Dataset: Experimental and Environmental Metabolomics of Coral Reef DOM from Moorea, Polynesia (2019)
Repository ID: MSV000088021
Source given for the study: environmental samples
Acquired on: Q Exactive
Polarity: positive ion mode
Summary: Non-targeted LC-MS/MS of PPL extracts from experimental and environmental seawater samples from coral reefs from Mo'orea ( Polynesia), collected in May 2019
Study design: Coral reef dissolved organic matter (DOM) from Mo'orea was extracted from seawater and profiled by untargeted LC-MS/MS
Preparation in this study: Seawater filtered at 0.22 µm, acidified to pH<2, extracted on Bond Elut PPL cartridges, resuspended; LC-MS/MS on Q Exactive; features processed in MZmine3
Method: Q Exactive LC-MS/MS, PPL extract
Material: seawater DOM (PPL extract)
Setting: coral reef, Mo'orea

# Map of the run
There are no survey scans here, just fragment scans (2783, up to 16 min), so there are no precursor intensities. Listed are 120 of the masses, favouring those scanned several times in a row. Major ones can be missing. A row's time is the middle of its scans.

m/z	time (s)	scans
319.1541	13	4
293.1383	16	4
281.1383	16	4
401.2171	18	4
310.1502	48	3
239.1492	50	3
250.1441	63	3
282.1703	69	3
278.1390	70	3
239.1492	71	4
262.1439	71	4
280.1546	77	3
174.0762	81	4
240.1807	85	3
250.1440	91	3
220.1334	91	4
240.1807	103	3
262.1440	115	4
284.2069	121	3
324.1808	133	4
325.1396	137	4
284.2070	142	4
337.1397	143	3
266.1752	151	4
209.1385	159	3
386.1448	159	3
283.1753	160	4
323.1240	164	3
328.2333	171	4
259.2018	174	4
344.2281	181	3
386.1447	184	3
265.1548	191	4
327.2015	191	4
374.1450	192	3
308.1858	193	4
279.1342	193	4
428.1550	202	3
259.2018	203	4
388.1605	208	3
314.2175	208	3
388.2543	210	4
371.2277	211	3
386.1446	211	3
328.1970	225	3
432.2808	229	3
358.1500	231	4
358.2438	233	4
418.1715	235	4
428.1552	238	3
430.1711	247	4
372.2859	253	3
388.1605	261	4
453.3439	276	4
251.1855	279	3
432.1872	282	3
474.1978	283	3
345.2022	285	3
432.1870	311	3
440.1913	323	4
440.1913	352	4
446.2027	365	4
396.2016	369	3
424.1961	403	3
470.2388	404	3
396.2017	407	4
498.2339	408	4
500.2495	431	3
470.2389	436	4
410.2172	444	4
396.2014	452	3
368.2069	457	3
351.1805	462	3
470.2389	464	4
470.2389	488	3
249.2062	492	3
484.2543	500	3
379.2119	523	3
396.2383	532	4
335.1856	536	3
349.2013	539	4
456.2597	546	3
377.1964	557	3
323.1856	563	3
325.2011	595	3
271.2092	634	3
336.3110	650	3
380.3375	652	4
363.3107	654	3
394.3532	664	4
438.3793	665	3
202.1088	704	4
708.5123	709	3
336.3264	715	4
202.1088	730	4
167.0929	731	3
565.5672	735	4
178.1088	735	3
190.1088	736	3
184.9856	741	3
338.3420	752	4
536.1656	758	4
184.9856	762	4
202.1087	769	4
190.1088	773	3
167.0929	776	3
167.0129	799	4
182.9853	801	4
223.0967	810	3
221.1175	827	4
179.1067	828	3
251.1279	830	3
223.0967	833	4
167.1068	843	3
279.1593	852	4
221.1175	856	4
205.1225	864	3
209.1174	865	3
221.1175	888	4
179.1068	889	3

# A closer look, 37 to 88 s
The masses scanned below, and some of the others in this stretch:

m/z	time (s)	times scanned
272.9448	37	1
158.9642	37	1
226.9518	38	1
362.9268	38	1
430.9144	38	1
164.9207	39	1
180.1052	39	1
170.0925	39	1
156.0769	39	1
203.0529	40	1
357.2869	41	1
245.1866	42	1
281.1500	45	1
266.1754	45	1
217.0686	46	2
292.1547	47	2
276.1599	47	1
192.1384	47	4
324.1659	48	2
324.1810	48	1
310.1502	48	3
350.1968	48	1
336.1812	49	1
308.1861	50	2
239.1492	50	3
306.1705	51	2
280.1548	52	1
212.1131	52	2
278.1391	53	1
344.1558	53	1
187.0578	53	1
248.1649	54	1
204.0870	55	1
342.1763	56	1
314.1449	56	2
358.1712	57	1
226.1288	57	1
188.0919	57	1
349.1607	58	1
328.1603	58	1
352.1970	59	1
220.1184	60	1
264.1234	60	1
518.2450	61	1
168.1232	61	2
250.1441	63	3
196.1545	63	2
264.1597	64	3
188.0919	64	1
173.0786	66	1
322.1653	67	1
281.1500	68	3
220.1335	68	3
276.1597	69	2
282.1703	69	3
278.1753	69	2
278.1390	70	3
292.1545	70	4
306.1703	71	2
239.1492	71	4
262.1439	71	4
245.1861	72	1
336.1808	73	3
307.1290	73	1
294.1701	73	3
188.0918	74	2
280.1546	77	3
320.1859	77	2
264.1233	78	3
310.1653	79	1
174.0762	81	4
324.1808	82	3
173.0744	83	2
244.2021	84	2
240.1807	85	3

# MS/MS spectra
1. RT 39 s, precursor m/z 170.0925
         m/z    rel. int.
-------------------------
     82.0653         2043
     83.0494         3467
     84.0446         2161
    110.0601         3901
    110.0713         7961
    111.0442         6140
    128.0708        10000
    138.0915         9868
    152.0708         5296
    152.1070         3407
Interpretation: C7H12N3O2+; most likely C7H11N3O2 as [M+H]+. No structure assigned. Confidence 0.86.
Peak assignments: 82.0653 = C5H8N+ loss of C2H4N2O2 | 83.0494 = C5H7O+ loss of C2H5N3O | 84.0446 = C4H6NO+ loss of C3H6N2O | 110.0601 = C6H8NO+ loss of CH4N2O | 110.0713 = C5H8N3+ loss of C2H4O2 | 111.0442 = C6H7O2+ loss of CH5N3 | 128.0708 = C6H10NO2+ loss of CH2N2

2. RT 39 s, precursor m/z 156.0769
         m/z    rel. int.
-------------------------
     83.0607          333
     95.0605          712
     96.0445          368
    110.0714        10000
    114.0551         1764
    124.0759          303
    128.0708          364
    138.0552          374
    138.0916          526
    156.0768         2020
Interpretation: C6H9N3O2, seen as [M+H]+; assigned to histidine, NC(Cc1c[nH]cn1)C(=O)O. Confidence 0.91. Likely class: Carboxylic acids and derivatives.
Peak assignments: 95.0605 = C5H7N2+ loss of CH3NO2 | 110.0714 = C5H8N3+ histidine immonium | 114.0551 = C5H8NO2+ loss of CH2N2 | 156.0768 = precursor
Ranked candidates for C6H9N3O2 [M+H]+: histidine, NC(Cc1c[nH]cn1)C(=O)O, p=0.91 | none of these, p=0.09

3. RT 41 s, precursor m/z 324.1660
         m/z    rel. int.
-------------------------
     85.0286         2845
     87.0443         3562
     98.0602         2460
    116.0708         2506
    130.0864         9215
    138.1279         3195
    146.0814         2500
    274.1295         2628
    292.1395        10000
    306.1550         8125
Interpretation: Ion formula C13H26NO8+; adduct and structure open. Confidence 1.00.
Peak assignments: 85.0286 = C4H5O2+ | 87.0443 = C4H7O2+ | 98.0602 = C5H8NO+ | 116.0708 = C5H10NO2+ | 130.0864 = C6H12NO2+ loss of C7H14O6 | 138.1279 = C9H16N+ loss of C4H10O8 | 146.0814 = C6H12NO3+ loss of C7H14O5 | 274.1295 = C12H20NO6+ | 292.1395 = C12H22NO7+ loss of CH4O | 306.1550 = C13H24NO7+ loss of H2O

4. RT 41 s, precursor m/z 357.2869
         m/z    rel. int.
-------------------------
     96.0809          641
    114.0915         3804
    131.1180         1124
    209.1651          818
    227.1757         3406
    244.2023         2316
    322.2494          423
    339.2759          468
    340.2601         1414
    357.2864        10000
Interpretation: C18H37N4O3+; most likely C18H36N4O3 as [M+H]+. No structure assigned. Confidence 0.99.
Peak assignments: 96.0809 = C6H10N+ | 114.0915 = C6H12NO+ | 131.1180 = C6H15N2O+ | 209.1651 = C12H21N2O+ loss of C6H16N2O2 | 227.1757 = C12H23N2O2+ loss of C6H14N2O | 244.2023 = C12H26N3O2+ loss of C6H11NO | 322.2494 = C18H32N3O2+ loss of H2O + NH3 | 339.2759 = C18H35N4O2+ loss of H2O | 340.2601 = C18H34N3O3+ loss of NH3 | 357.2864 = precursor
Ranked candidates for C18H36N4O3 [M+H]+: NCCCCCC(=O)NCCCCCC(=O)NCCCCCC(N)=O (in silico), p=0.21 | none of these, p=0.79

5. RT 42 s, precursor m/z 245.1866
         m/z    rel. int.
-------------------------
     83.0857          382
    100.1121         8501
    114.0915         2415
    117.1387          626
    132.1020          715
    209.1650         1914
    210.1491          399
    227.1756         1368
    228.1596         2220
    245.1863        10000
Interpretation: C12H25N2O3+; most likely C12H24N2O3 as [M+H]+. No structure assigned. Confidence 0.99.
Peak assignments: 83.0857 = C6H11+ loss of C6H14N2O3 | 100.1121 = C6H14N+ loss of C6H11NO3 | 114.0915 = C6H12NO+ loss of C6H13NO2 | 117.1387 = C6H17N2+ loss of C6H8O3 | 132.1020 = C6H14NO2+ loss of C6H11NO | 209.1650 = C12H21N2O+ loss of 2 H2O | 210.1491 = C12H20NO2+ loss of H2O + NH3 | 227.1756 = C12H23N2O2+ loss of H2O | 228.1596 = C12H22NO3+ loss of NH3 | 245.1863 = precursor
Ranked candidates for C12H24N2O3 [M+H]+: 6-(6-aminohexylamino)-6-oxohexanoic acid, NCCCCCCNC(=O)CCCCC(=O)O (in silico), p=0.09 | N-(6-aminohexanoyl)-6-aminohexanoic acid, NCCCCCC(=O)NCCCCCC(=O)O, p=0.04 | none of these, p=0.87

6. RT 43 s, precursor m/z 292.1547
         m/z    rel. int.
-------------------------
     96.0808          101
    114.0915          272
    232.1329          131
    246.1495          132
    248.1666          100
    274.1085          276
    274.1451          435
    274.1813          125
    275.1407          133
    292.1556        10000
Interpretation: Ion formula C16H22NO4+; adduct and structure open. Confidence 1.00.
Peak assignments: 96.0808 = C6H10N+ loss of C10H12O4 | 114.0915 = C6H12NO+ loss of C10H10O3 | 232.1329 = C14H18NO2+ loss of C2H4O2 | 246.1495 = C15H20NO2+ loss of CH2O2 | 274.1451 = C16H20NO3+ loss of H2O | 292.1556 = precursor

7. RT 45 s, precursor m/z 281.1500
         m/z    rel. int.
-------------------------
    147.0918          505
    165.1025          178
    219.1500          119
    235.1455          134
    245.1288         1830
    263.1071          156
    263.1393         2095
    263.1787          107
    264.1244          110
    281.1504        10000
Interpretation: Ion formula C14H21N2O4+; adduct and structure open. Confidence 0.99.
Peak assignments: 147.0918 = C9H11N2+ loss of C5H10O4 | 165.1025 = C9H13N2O+ loss of C5H8O3 | 219.1500 = C13H19N2O+ loss of CH2O3 | 245.1288 = C14H17N2O2+ loss of 2 H2O | 263.1393 = C14H19N2O3+ loss of H2O | 264.1244 = C14H18NO4+ loss of NH3 | 281.1504 = precursor

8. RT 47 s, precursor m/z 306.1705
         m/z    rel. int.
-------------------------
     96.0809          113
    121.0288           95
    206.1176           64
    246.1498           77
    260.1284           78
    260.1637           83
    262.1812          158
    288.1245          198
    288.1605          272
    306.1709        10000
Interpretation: Ion formula C17H24NO4+; adduct and structure open. Confidence 0.99.
Peak assignments: 96.0809 = C6H10N+ | 121.0288 = C7H5O2+ loss of C10H19NO2 | 206.1176 = C12H16NO2+ loss of C5H8O2 | 246.1498 = C15H20NO2+ loss of C2H4O2 | 260.1284 = C15H18NO3+ loss of C2H6O | 262.1812 = C16H24NO2+ loss of CO2 | 288.1605 = C17H22NO3+ loss of H2O | 306.1709 = precursor

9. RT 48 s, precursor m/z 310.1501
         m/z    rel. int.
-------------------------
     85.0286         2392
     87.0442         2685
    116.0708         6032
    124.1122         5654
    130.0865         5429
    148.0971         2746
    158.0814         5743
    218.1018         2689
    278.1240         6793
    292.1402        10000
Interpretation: Ion formula C12H24NO8+; adduct and structure open. Confidence 0.97.
Peak assignments: 85.0286 = C4H5O2+ | 87.0442 = C4H7O2+ | 116.0708 = C5H10NO2+ loss of C7H14O6 | 124.1122 = C8H14N+ loss of C4H10O8 | 130.0865 = C6H12NO2+ loss of C6H12O6 | 148.0971 = C6H14NO3+ loss of C6H10O5 | 158.0814 = C7H12NO3+ loss of C5H12O5 | 218.1018 = C9H16NO5+ loss of C3H8O3 | 278.1240 = C11H20NO7+ loss of CH4O | 292.1402 = C12H22NO7+ loss of H2O

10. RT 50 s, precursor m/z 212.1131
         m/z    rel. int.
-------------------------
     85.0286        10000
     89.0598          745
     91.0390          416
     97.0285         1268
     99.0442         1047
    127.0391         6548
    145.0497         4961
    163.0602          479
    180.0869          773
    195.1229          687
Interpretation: C7H18NO6+; most likely C7H14O6 as [M+NH4]+. No structure assigned. Confidence 0.97. Likely class: Organooxygen compounds.
Peak assignments: 85.0286 = C4H5O2+ | 89.0598 = C4H9O2+ loss of C3H9NO4 | 91.0390 = C3H7O3+ loss of C4H11NO3 | 97.0285 = C5H5O2+ | 99.0442 = C5H7O2+ | 127.0391 = C6H7O3+ | 145.0497 = C6H9O4+ | 163.0602 = C6H11O5+ | 180.0869 = C6H14NO5+ loss of CH4O
Ranked candidates for C7H14O6 [M+NH4]+: Methyl beta-galactoside, COC1OC(CO)C(O)C(O)C1O, p=0.50 | 1-(5-hydroxy-4-methoxy-1,3-dioxan-2-yl)ethane-1,2-diol, COC1OC(C(O)CO)OCC1O, p=0.11 | none of these, p=0.39

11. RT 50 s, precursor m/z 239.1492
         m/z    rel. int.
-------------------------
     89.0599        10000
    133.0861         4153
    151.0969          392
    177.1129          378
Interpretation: Ion formula C10H23O6+; adduct and structure open. Confidence 1.00. Likely class: Organooxygen compounds.
Peak assignments: 89.0599 = C4H9O2+ loss of C6H14O4 | 133.0861 = C6H13O3+ loss of C4H10O3

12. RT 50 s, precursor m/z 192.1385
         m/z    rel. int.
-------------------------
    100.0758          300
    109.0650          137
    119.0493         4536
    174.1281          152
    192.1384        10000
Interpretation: Ion formula C12H18NO+; adduct and structure open. Confidence 1.00. Likely class: Benzene and substituted derivatives.
Peak assignments: 100.0758 = C5H10NO+ loss of C7H8 | 119.0493 = C8H7O+ loss of C4H11N | 192.1384 = precursor

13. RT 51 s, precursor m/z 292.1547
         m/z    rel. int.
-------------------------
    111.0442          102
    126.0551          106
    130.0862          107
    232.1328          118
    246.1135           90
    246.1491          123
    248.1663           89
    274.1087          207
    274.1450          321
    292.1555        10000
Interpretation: Ion formula C16H22NO4+; adduct and structure open. Confidence 0.98.
Peak assignments: 111.0442 = C6H7O2+ loss of C10H15NO2 | 126.0551 = C6H8NO2+ loss of C10H14O2 | 130.0862 = C6H12NO2+ loss of C10H10O2 | 232.1328 = C14H18NO2+ loss of C2H4O2 | 246.1135 = C14H16NO3+ loss of C2H6O | 246.1491 = C15H20NO2+ loss of CH2O2 | 274.1450 = C16H20NO3+ loss of H2O | 292.1555 = precursor

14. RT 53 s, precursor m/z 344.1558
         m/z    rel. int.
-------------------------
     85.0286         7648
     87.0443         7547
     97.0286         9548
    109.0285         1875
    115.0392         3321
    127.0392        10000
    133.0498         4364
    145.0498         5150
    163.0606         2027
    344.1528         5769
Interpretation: C12H26NO10+; most likely C12H22O10 as [M+NH4]+. No structure assigned. Confidence 0.99. Likely class: Organooxygen compounds.
Peak assignments: 85.0286 = C4H5O2+ | 87.0443 = C4H7O2+ | 97.0286 = C5H5O2+ | 109.0285 = C6H5O2+ | 115.0392 = C5H7O3+ | 127.0392 = C6H7O3+ | 133.0498 = C5H9O4+ | 145.0498 = C6H9O4+ | 163.0606 = C6H11O5+ loss of C6H15NO5 | 344.1528 = precursor

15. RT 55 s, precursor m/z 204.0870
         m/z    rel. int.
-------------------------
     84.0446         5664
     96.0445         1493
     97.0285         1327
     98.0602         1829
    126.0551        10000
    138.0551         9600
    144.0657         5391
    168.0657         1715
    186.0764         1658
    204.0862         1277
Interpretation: Ion formula C8H14NO5+; adduct and structure open. Confidence 1.00.
Peak assignments: 84.0446 = C4H6NO+ loss of C4H8O4 | 96.0445 = C5H6NO+ loss of C3H8O4 | 97.0285 = C5H5O2+ loss of C3H9NO3 | 98.0602 = C5H8NO+ loss of C3H6O4 | 126.0551 = C6H8NO2+ loss of C2H6O3 | 138.0551 = C7H8NO2+ | 144.0657 = C6H10NO3+ loss of C2H4O2 | 168.0657 = C8H10NO3+ loss of 2 H2O | 186.0764 = C8H12NO4+ loss of H2O | 204.0862 = precursor

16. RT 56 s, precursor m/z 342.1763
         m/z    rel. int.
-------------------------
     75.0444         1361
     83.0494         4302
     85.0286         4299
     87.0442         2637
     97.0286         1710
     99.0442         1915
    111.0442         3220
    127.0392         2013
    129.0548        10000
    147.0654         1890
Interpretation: C13H28NO9+; most likely C13H24O9 as [M+NH4]+. No structure assigned. Confidence 0.99.
Peak assignments: 75.0444 = C3H7O2+ | 83.0494 = C5H7O+ | 85.0286 = C4H5O2+ | 87.0442 = C4H7O2+ | 97.0286 = C5H5O2+ | 99.0442 = C5H7O2+ | 111.0442 = C6H7O2+ | 127.0392 = C6H7O3+ | 129.0548 = C6H9O3+ | 147.0654 = C6H11O4+ loss of C7H17NO5

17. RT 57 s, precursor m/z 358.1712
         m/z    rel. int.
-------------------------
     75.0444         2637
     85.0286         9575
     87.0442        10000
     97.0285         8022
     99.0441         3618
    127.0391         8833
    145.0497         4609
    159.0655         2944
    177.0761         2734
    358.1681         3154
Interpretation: C13H28NO10+; most likely C13H24O10 as [M+NH4]+. No structure assigned. Confidence 0.99. Likely class: Organooxygen compounds.
Peak assignments: 75.0444 = C3H7O2+ | 85.0286 = C4H5O2+ | 87.0442 = C4H7O2+ | 97.0285 = C5H5O2+ | 99.0441 = C5H7O2+ | 127.0391 = C6H7O3+ | 145.0497 = C6H9O4+ | 159.0655 = C7H11O4+ | 177.0761 = C7H13O5+ loss of C6H15NO5 | 358.1681 = precursor

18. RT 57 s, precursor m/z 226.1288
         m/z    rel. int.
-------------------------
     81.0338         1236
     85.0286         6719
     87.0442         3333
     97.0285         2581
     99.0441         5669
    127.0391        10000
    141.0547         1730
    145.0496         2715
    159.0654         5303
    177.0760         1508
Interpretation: C8H20NO6+; most likely C8H16O6 as [M+NH4]+. No structure assigned. Confidence 0.98. Likely class: Organooxygen compounds.
Peak assignments: 81.0338 = C5H5O+ | 85.0286 = C4H5O2+ | 87.0442 = C4H7O2+ | 97.0285 = C5H5O2+ | 99.0441 = C5H7O2+ | 127.0391 = C6H7O3+ | 141.0547 = C7H9O3+ | 145.0496 = C6H9O4+ | 159.0654 = C7H11O4+ | 177.0760 = C7H13O5+

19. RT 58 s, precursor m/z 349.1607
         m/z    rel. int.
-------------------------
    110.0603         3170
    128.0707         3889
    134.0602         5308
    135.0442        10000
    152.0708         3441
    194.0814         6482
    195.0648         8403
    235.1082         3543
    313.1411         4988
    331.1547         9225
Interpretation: C14H25N2O8+; most likely C14H24N2O8 as [M+H]+. No structure assigned. Confidence 0.91.
Peak assignments: 110.0603 = C6H8NO+ | 128.0707 = C6H10NO2+ | 134.0602 = C8H8NO+ | 135.0442 = C8H7O2+ | 152.0708 = C8H10NO2+ loss of C6H15NO6 | 235.1082 = C12H15N2O3+

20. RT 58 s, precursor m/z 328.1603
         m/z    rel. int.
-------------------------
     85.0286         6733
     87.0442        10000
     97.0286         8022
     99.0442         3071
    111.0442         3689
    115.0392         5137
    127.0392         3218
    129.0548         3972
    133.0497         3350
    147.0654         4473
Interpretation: C12H26NO9+; most likely C12H22O9 as [M+NH4]+. No structure assigned. Confidence 0.97. Likely class: Organooxygen compounds.
Peak assignments: 85.0286 = C4H5O2+ | 87.0442 = C4H7O2+ | 97.0286 = C5H5O2+ | 99.0442 = C5H7O2+ | 111.0442 = C6H7O2+ | 115.0392 = C5H7O3+ | 127.0392 = C6H7O3+ | 129.0548 = C6H9O3+ | 133.0497 = C5H9O4+ loss of C7H17NO5 | 147.0654 = C6H11O4+ loss of C6H15NO5

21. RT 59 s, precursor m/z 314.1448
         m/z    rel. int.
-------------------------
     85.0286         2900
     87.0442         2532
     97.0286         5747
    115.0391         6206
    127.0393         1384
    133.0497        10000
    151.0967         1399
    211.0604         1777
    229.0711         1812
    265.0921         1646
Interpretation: C11H24NO9+; most likely C11H20O9 as [M+NH4]+. No structure assigned. Confidence 0.97. Likely class: Organooxygen compounds.
Peak assignments: 85.0286 = C4H5O2+ | 87.0442 = C4H7O2+ | 97.0286 = C5H5O2+ | 115.0391 = C5H7O3+ | 127.0393 = C6H7O3+ | 133.0497 = C5H9O4+ loss of C6H15NO5 | 151.0967 = C6H15O4+ loss of C5H9NO5 | 211.0604 = C10H11O5+ | 229.0711 = C10H13O6+ | 265.0921 = C10H17O8+

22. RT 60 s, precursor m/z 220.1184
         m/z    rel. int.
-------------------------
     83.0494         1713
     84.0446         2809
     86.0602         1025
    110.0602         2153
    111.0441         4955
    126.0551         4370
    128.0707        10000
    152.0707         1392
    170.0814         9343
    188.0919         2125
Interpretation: C9H18NO5+; most likely C9H17NO5 as [M+H]+. No structure assigned. Confidence 0.99. Likely class: Organooxygen compounds.
Peak assignments: 83.0494 = C5H7O+ loss of C4H11NO4 | 84.0446 = C4H6NO+ loss of C5H12O4 | 86.0602 = C4H8NO+ loss of C5H10O4 | 110.0602 = C6H8NO+ | 111.0441 = C6H7O2+ | 126.0551 = C6H8NO2+ | 128.0707 = C6H10NO2+ loss of C3H8O3 | 152.0707 = C8H10NO2+ | 170.0814 = C8H12NO3+ | 188.0919 = C8H14NO4+ loss of CH4O

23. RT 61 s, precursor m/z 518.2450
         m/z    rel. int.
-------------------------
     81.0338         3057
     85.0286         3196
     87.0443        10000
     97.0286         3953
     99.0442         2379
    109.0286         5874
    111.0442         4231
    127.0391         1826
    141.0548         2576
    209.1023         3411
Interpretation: C20H40NO14+; most likely C20H36O14 as [M+NH4]+. No structure assigned. Confidence 0.98. Likely class: Organooxygen compounds.
Peak assignments: 81.0338 = C5H5O+ | 85.0286 = C4H5O2+ | 87.0443 = C4H7O2+ | 97.0286 = C5H5O2+ | 99.0442 = C5H7O2+ | 109.0286 = C6H5O2+ | 111.0442 = C6H7O2+ | 127.0391 = C6H7O3+ | 141.0548 = C7H9O3+ | 209.1023 = C8H17O6+

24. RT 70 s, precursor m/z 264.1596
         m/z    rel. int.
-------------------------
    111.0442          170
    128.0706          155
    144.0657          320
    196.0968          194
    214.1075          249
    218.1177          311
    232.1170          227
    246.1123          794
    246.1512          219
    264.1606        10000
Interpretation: Tentative composition C15H22NO3+. Confidence 0.65.
Peak assignments: 111.0442 = C6H7O2+ loss of C9H15NO | 128.0706 = C6H10NO2+ loss of C9H12O | 144.0657 = C6H10NO3+ loss of C9H12 | 196.0968 = C10H14NO3+ loss of C5H8 | 218.1177 = C13H16NO2+ loss of C2H6O | 264.1606 = precursor

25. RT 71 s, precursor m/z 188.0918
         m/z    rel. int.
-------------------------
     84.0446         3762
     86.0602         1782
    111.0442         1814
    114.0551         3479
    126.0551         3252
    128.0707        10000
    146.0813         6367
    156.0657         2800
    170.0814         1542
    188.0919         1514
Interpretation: Ion formula C8H14NO4+; adduct and structure open. Confidence 1.00. Likely class: Organooxygen compounds.
Peak assignments: 84.0446 = C4H6NO+ loss of C4H8O3 | 86.0602 = C4H8NO+ loss of C4H6O3 | 111.0442 = C6H7O2+ loss of C2H7NO2 | 114.0551 = C5H8NO2+ loss of C3H6O2 | 126.0551 = C6H8NO2+ loss of C2H6O2 | 128.0707 = C6H10NO2+ loss of C2H4O2 | 146.0813 = C6H12NO3+ loss of C2H2O | 156.0657 = C7H10NO3+ loss of CH4O | 170.0814 = C8H12NO3+ loss of H2O | 188.0919 = precursor

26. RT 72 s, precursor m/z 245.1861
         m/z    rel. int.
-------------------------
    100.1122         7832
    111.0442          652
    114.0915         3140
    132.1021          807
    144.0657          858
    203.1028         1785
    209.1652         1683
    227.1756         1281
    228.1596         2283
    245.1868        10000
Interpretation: C12H25N2O3+; most likely C12H24N2O3 as [M+H]+. No structure assigned. Confidence 0.95.
Peak assignments: 100.1122 = C6H14N+ loss of C6H11NO3 | 111.0442 = C6H7O2+ | 114.0915 = C6H12NO+ loss of C6H13NO2 | 132.1021 = C6H14NO2+ loss of C6H11NO | 144.0657 = C6H10NO3+ loss of C6H15N | 209.1652 = C12H21N2O+ loss of 2 H2O | 227.1756 = C12H23N2O2+ loss of H2O | 228.1596 = C12H22NO3+ loss of NH3 | 245.1868 = precursor
Ranked candidates for C12H24N2O3 [M+H]+: 6-(6-aminohexylamino)-6-oxohexanoic acid, NCCCCCCNC(=O)CCCCC(=O)O (in silico), p=0.09 | N-(6-aminohexanoyl)-6-aminohexanoic acid, NCCCCCC(=O)NCCCCCC(=O)O, p=0.04 | none of these, p=0.87

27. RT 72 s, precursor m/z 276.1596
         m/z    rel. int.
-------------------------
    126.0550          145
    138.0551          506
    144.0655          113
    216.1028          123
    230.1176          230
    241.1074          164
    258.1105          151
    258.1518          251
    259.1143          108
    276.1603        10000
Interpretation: Ion formula C16H22NO3+; adduct and structure open. Confidence 0.91.
Peak assignments: 126.0550 = C6H8NO2+ loss of C10H14O | 138.0551 = C7H8NO2+ loss of C9H14O | 144.0655 = C6H10NO3+ loss of C10H12 | 216.1028 = C13H14NO2+ loss of C3H8O | 230.1176 = C14H16NO2+ loss of C2H6O | 276.1603 = precursor

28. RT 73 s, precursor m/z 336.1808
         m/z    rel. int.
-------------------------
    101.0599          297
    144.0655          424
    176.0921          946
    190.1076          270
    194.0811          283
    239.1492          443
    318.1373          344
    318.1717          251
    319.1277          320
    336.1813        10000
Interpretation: Tentative composition C18H26NO5+. This scan alone may not settle the call. Confidence 0.83.
Peak assignments: 101.0599 = C5H9O2+ | 144.0655 = C6H10NO3+ loss of C12H16O2 | 176.0921 = C7H14NO4+ loss of C11H12O | 190.1076 = C8H16NO4+ loss of C10H10O | 194.0811 = C10H12NO3+ loss of C8H14O2 | 336.1813 = precursor

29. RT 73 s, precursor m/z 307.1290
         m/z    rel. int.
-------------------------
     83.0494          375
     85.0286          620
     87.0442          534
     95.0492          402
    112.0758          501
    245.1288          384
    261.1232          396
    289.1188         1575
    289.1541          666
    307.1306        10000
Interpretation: Ion formula C15H19N2O5+; adduct and structure open. Confidence 0.95.
Peak assignments: 83.0494 = C5H7O+ | 85.0286 = C4H5O2+ | 87.0442 = C4H7O2+ | 95.0492 = C6H7O+ | 112.0758 = C6H10NO+ loss of C9H9NO4 | 245.1288 = C14H17N2O2+ loss of CH2O3 | 261.1232 = C14H17N2O3+ loss of CH2O2 | 289.1188 = C15H17N2O4+ loss of H2O | 307.1306 = precursor

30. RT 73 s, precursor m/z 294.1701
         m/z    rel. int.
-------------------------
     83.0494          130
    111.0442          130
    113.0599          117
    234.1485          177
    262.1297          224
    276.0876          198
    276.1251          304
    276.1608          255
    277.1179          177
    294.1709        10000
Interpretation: Tentative composition C16H24NO4+. Confidence 0.81.
Peak assignments: 83.0494 = C5H7O+ | 111.0442 = C6H7O2+ loss of C10H17NO2 | 113.0599 = C6H9O2+ loss of C10H15NO2 | 234.1485 = C14H20NO2+ loss of C2H4O2 | 276.1608 = C16H22NO3+ loss of H2O | 294.1709 = precursor

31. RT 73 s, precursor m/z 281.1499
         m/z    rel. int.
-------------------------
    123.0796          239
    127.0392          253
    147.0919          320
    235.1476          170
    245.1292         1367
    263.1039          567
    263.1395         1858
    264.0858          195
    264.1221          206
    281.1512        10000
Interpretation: Tentative composition C14H21N2O4+. Confidence 0.54.
Peak assignments: 127.0392 = C6H7O3+ loss of C8H14N2O | 147.0919 = C9H11N2+ loss of C5H10O4 | 245.1292 = C14H17N2O2+ loss of 2 H2O | 263.1395 = C14H19N2O3+ loss of H2O | 281.1512 = precursor

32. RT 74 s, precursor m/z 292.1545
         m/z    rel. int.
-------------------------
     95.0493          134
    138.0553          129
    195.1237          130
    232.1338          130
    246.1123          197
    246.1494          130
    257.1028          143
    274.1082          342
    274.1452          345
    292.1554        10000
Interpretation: C16H22NO4+; most likely C16H21NO4 as [M+H]+. No structure assigned. Confidence 0.72.
Peak assignments: 95.0493 = C6H7O+ loss of C10H15NO3 | 138.0553 = C7H8NO2+ loss of C9H14O2 | 232.1338 = C14H18NO2+ loss of C2H4O2 | 246.1123 = C14H16NO3+ loss of C2H6O | 246.1494 = C15H20NO2+ loss of CH2O2 | 274.1452 = C16H20NO3+ loss of H2O | 292.1554 = precursor

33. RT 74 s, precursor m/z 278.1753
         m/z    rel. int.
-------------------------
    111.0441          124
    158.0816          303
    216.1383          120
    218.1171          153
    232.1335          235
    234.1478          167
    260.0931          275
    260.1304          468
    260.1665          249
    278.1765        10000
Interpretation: Tentative composition C16H24NO3+. Confidence 0.72.
Peak assignments: 111.0441 = C6H7O2+ loss of C10H17NO | 158.0816 = C7H12NO3+ loss of C9H12 | 216.1383 = C14H18NO+ loss of C2H6O2 | 218.1171 = C13H16NO2+ loss of C3H8O | 232.1335 = C14H18NO2+ loss of C2H6O | 278.1765 = precursor

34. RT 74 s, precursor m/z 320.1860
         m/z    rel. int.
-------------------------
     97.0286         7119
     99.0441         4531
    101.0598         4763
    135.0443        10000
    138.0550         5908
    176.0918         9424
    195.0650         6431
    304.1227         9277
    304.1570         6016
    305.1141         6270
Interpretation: Tentative composition C18H26NO4+. Another ion of the same compound would help confirm this. Confidence 0.64.
Peak assignments: 97.0286 = C5H5O2+ | 99.0441 = C5H7O2+ | 101.0598 = C5H9O2+ | 135.0443 = C8H7O2+ loss of C10H19NO2 | 138.0550 = C7H8NO2+ loss of C11H18O2 | 176.0918 = C7H14NO4+ loss of C11H12 | 195.0650 = C10H11O4+ loss of C8H15N

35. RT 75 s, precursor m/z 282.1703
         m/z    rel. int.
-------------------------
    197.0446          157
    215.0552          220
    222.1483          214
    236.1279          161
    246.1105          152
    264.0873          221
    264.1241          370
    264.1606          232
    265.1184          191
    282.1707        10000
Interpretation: C15H24NO4+; most likely C15H23NO4 as [M+H]+. No structure assigned. Confidence 0.73.
Peak assignments: 222.1483 = C13H20NO2+ loss of C2H4O2 | 236.1279 = C13H18NO3+ loss of C2H6O | 264.1606 = C15H22NO3+ loss of H2O | 282.1707 = precursor

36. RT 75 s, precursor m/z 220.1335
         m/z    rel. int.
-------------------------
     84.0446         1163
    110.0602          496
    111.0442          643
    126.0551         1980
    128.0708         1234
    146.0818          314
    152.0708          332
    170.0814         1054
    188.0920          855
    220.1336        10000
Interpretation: C13H18NO2+; most likely C13H17NO2 as [M+H]+. No structure assigned. Confidence 0.80.
Peak assignments: 84.0446 = C4H6NO+ loss of C9H12O | 110.0602 = C6H8NO+ loss of C7H10O | 111.0442 = C6H7O2+ loss of C7H11N | 126.0551 = C6H8NO2+ loss of C7H10 | 128.0708 = C6H10NO2+ loss of C7H8 | 152.0708 = C8H10NO2+ loss of C5H8 | 220.1336 = precursor

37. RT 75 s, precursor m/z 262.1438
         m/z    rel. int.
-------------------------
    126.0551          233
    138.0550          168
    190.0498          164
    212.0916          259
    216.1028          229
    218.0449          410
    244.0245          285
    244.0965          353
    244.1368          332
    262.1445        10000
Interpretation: Tentative composition C15H20NO3+. This scan alone may not settle the call. Confidence 0.78.
Peak assignments: 126.0551 = C6H8NO2+ loss of C9H12O | 138.0550 = C7H8NO2+ loss of C8H12O | 190.0498 = C10H8NO3+ loss of C5H12 | 216.1028 = C13H14NO2+ loss of C2H6O | 262.1445 = precursor

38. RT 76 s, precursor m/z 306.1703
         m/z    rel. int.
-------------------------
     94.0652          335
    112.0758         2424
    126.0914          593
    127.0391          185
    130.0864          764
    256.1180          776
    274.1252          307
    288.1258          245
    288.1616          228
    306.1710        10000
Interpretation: Tentative composition C17H24NO4+. Confidence 0.69.
Peak assignments: 94.0652 = C6H8N+ | 112.0758 = C6H10NO+ loss of C11H14O3 | 126.0914 = C7H12NO+ loss of C10H12O3 | 127.0391 = C6H7O3+ loss of C11H17NO | 130.0864 = C6H12NO2+ loss of C11H12O2 | 306.1710 = precursor

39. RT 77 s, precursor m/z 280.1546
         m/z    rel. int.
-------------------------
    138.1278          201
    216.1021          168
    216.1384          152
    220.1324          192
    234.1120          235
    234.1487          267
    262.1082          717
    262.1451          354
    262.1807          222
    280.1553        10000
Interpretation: Tentative composition C15H22NO4+. Confidence 0.85.
Peak assignments: 138.1278 = C9H16N+ loss of C6H6O4 | 216.1021 = C13H14NO2+ | 216.1384 = C14H18NO+ loss of CH2O2 + H2O | 234.1120 = C13H16NO3+ loss of C2H6O | 234.1487 = C14H20NO2+ loss of CH2O2 | 262.1451 = C15H20NO3+ loss of H2O | 280.1553 = precursor

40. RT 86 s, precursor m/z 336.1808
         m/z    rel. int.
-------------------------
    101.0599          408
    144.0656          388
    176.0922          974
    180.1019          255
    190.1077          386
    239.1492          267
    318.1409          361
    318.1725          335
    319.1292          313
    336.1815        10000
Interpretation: Tentative composition C18H26NO5+. Confidence 0.89.
Peak assignments: 101.0599 = C5H9O2+ | 144.0656 = C6H10NO3+ loss of C12H16O2 | 176.0922 = C7H14NO4+ loss of C11H12O | 180.1019 = C10H14NO2+ loss of C8H12O3 | 190.1077 = C8H16NO4+ loss of C10H10O | 336.1815 = precursor

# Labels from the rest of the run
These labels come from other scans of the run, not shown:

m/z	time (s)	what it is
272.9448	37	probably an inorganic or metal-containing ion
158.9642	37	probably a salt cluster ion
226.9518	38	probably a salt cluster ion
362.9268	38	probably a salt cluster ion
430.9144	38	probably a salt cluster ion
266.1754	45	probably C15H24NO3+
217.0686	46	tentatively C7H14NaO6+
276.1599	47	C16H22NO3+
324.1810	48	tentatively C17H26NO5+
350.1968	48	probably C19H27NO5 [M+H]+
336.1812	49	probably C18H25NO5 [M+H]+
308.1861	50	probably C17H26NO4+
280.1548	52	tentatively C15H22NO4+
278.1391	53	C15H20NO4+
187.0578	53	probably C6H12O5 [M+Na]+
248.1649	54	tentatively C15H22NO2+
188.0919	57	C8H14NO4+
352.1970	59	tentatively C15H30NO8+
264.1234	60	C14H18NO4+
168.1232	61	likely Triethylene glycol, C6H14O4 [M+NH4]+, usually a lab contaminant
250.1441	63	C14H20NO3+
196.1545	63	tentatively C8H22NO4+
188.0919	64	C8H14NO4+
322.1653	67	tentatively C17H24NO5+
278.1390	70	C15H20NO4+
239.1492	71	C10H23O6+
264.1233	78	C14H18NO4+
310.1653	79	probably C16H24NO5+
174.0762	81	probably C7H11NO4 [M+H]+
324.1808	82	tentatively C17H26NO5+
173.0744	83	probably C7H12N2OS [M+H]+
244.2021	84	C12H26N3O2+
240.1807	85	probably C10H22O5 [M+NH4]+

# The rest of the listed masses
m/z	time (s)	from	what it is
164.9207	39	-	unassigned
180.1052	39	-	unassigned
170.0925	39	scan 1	probably C7H11N3O2 [M+H]+
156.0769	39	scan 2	histidine, C6H9N3O2 [M+H]+
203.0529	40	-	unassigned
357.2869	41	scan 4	probably C18H36N4O3 [M+H]+
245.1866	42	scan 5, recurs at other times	probably C12H24N2O3 [M+H]+ (perhaps background, or a peak's tail)
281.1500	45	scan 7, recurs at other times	C14H21N2O4+ (perhaps background, or a peak's tail)
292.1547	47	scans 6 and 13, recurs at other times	C16H22NO4+ (perhaps background, or a peak's tail)
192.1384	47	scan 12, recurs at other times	C12H18NO+ (perhaps background, or a peak's tail)
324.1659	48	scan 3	C13H26NO8+
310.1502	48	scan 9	C12H24NO8+
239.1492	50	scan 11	C10H23O6+
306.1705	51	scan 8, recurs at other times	C17H24NO4+ (perhaps background, or a peak's tail)
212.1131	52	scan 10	probably C7H14O6 [M+NH4]+
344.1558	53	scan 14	probably C12H22O10 [M+NH4]+
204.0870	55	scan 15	C8H14NO5+
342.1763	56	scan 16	probably C13H24O9 [M+NH4]+
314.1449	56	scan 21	probably C11H20O9 [M+NH4]+
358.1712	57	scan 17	probably C13H24O10 [M+NH4]+
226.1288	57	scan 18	probably C8H16O6 [M+NH4]+
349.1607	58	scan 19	probably C14H24N2O8 [M+H]+
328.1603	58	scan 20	probably C12H22O9 [M+NH4]+
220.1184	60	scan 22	probably C9H17NO5 [M+H]+
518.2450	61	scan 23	probably C20H36O14 [M+NH4]+
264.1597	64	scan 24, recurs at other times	tentatively C15H22NO3+ (perhaps background, or a peak's tail)
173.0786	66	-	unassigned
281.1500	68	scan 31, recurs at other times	tentatively C14H21N2O4+ (perhaps background, or a peak's tail)
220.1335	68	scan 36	probably C13H17NO2 [M+H]+
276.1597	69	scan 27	C16H22NO3+
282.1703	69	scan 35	probably C15H23NO4 [M+H]+
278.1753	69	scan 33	tentatively C16H24NO3+
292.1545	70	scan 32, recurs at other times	probably C16H21NO4 [M+H]+ (perhaps background, or a peak's tail)
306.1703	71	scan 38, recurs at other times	tentatively C17H24NO4+ (perhaps background, or a peak's tail)
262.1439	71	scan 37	tentatively C15H20NO3+
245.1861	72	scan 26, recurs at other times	probably C12H24N2O3 [M+H]+ (perhaps background, or a peak's tail)
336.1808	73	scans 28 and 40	tentatively C18H26NO5+
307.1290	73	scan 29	C15H19N2O5+
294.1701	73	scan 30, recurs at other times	tentatively C16H24NO4+ (perhaps background, or a peak's tail)
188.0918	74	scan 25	C8H14NO4+
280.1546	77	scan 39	tentatively C15H22NO4+
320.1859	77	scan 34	tentatively C18H26NO4+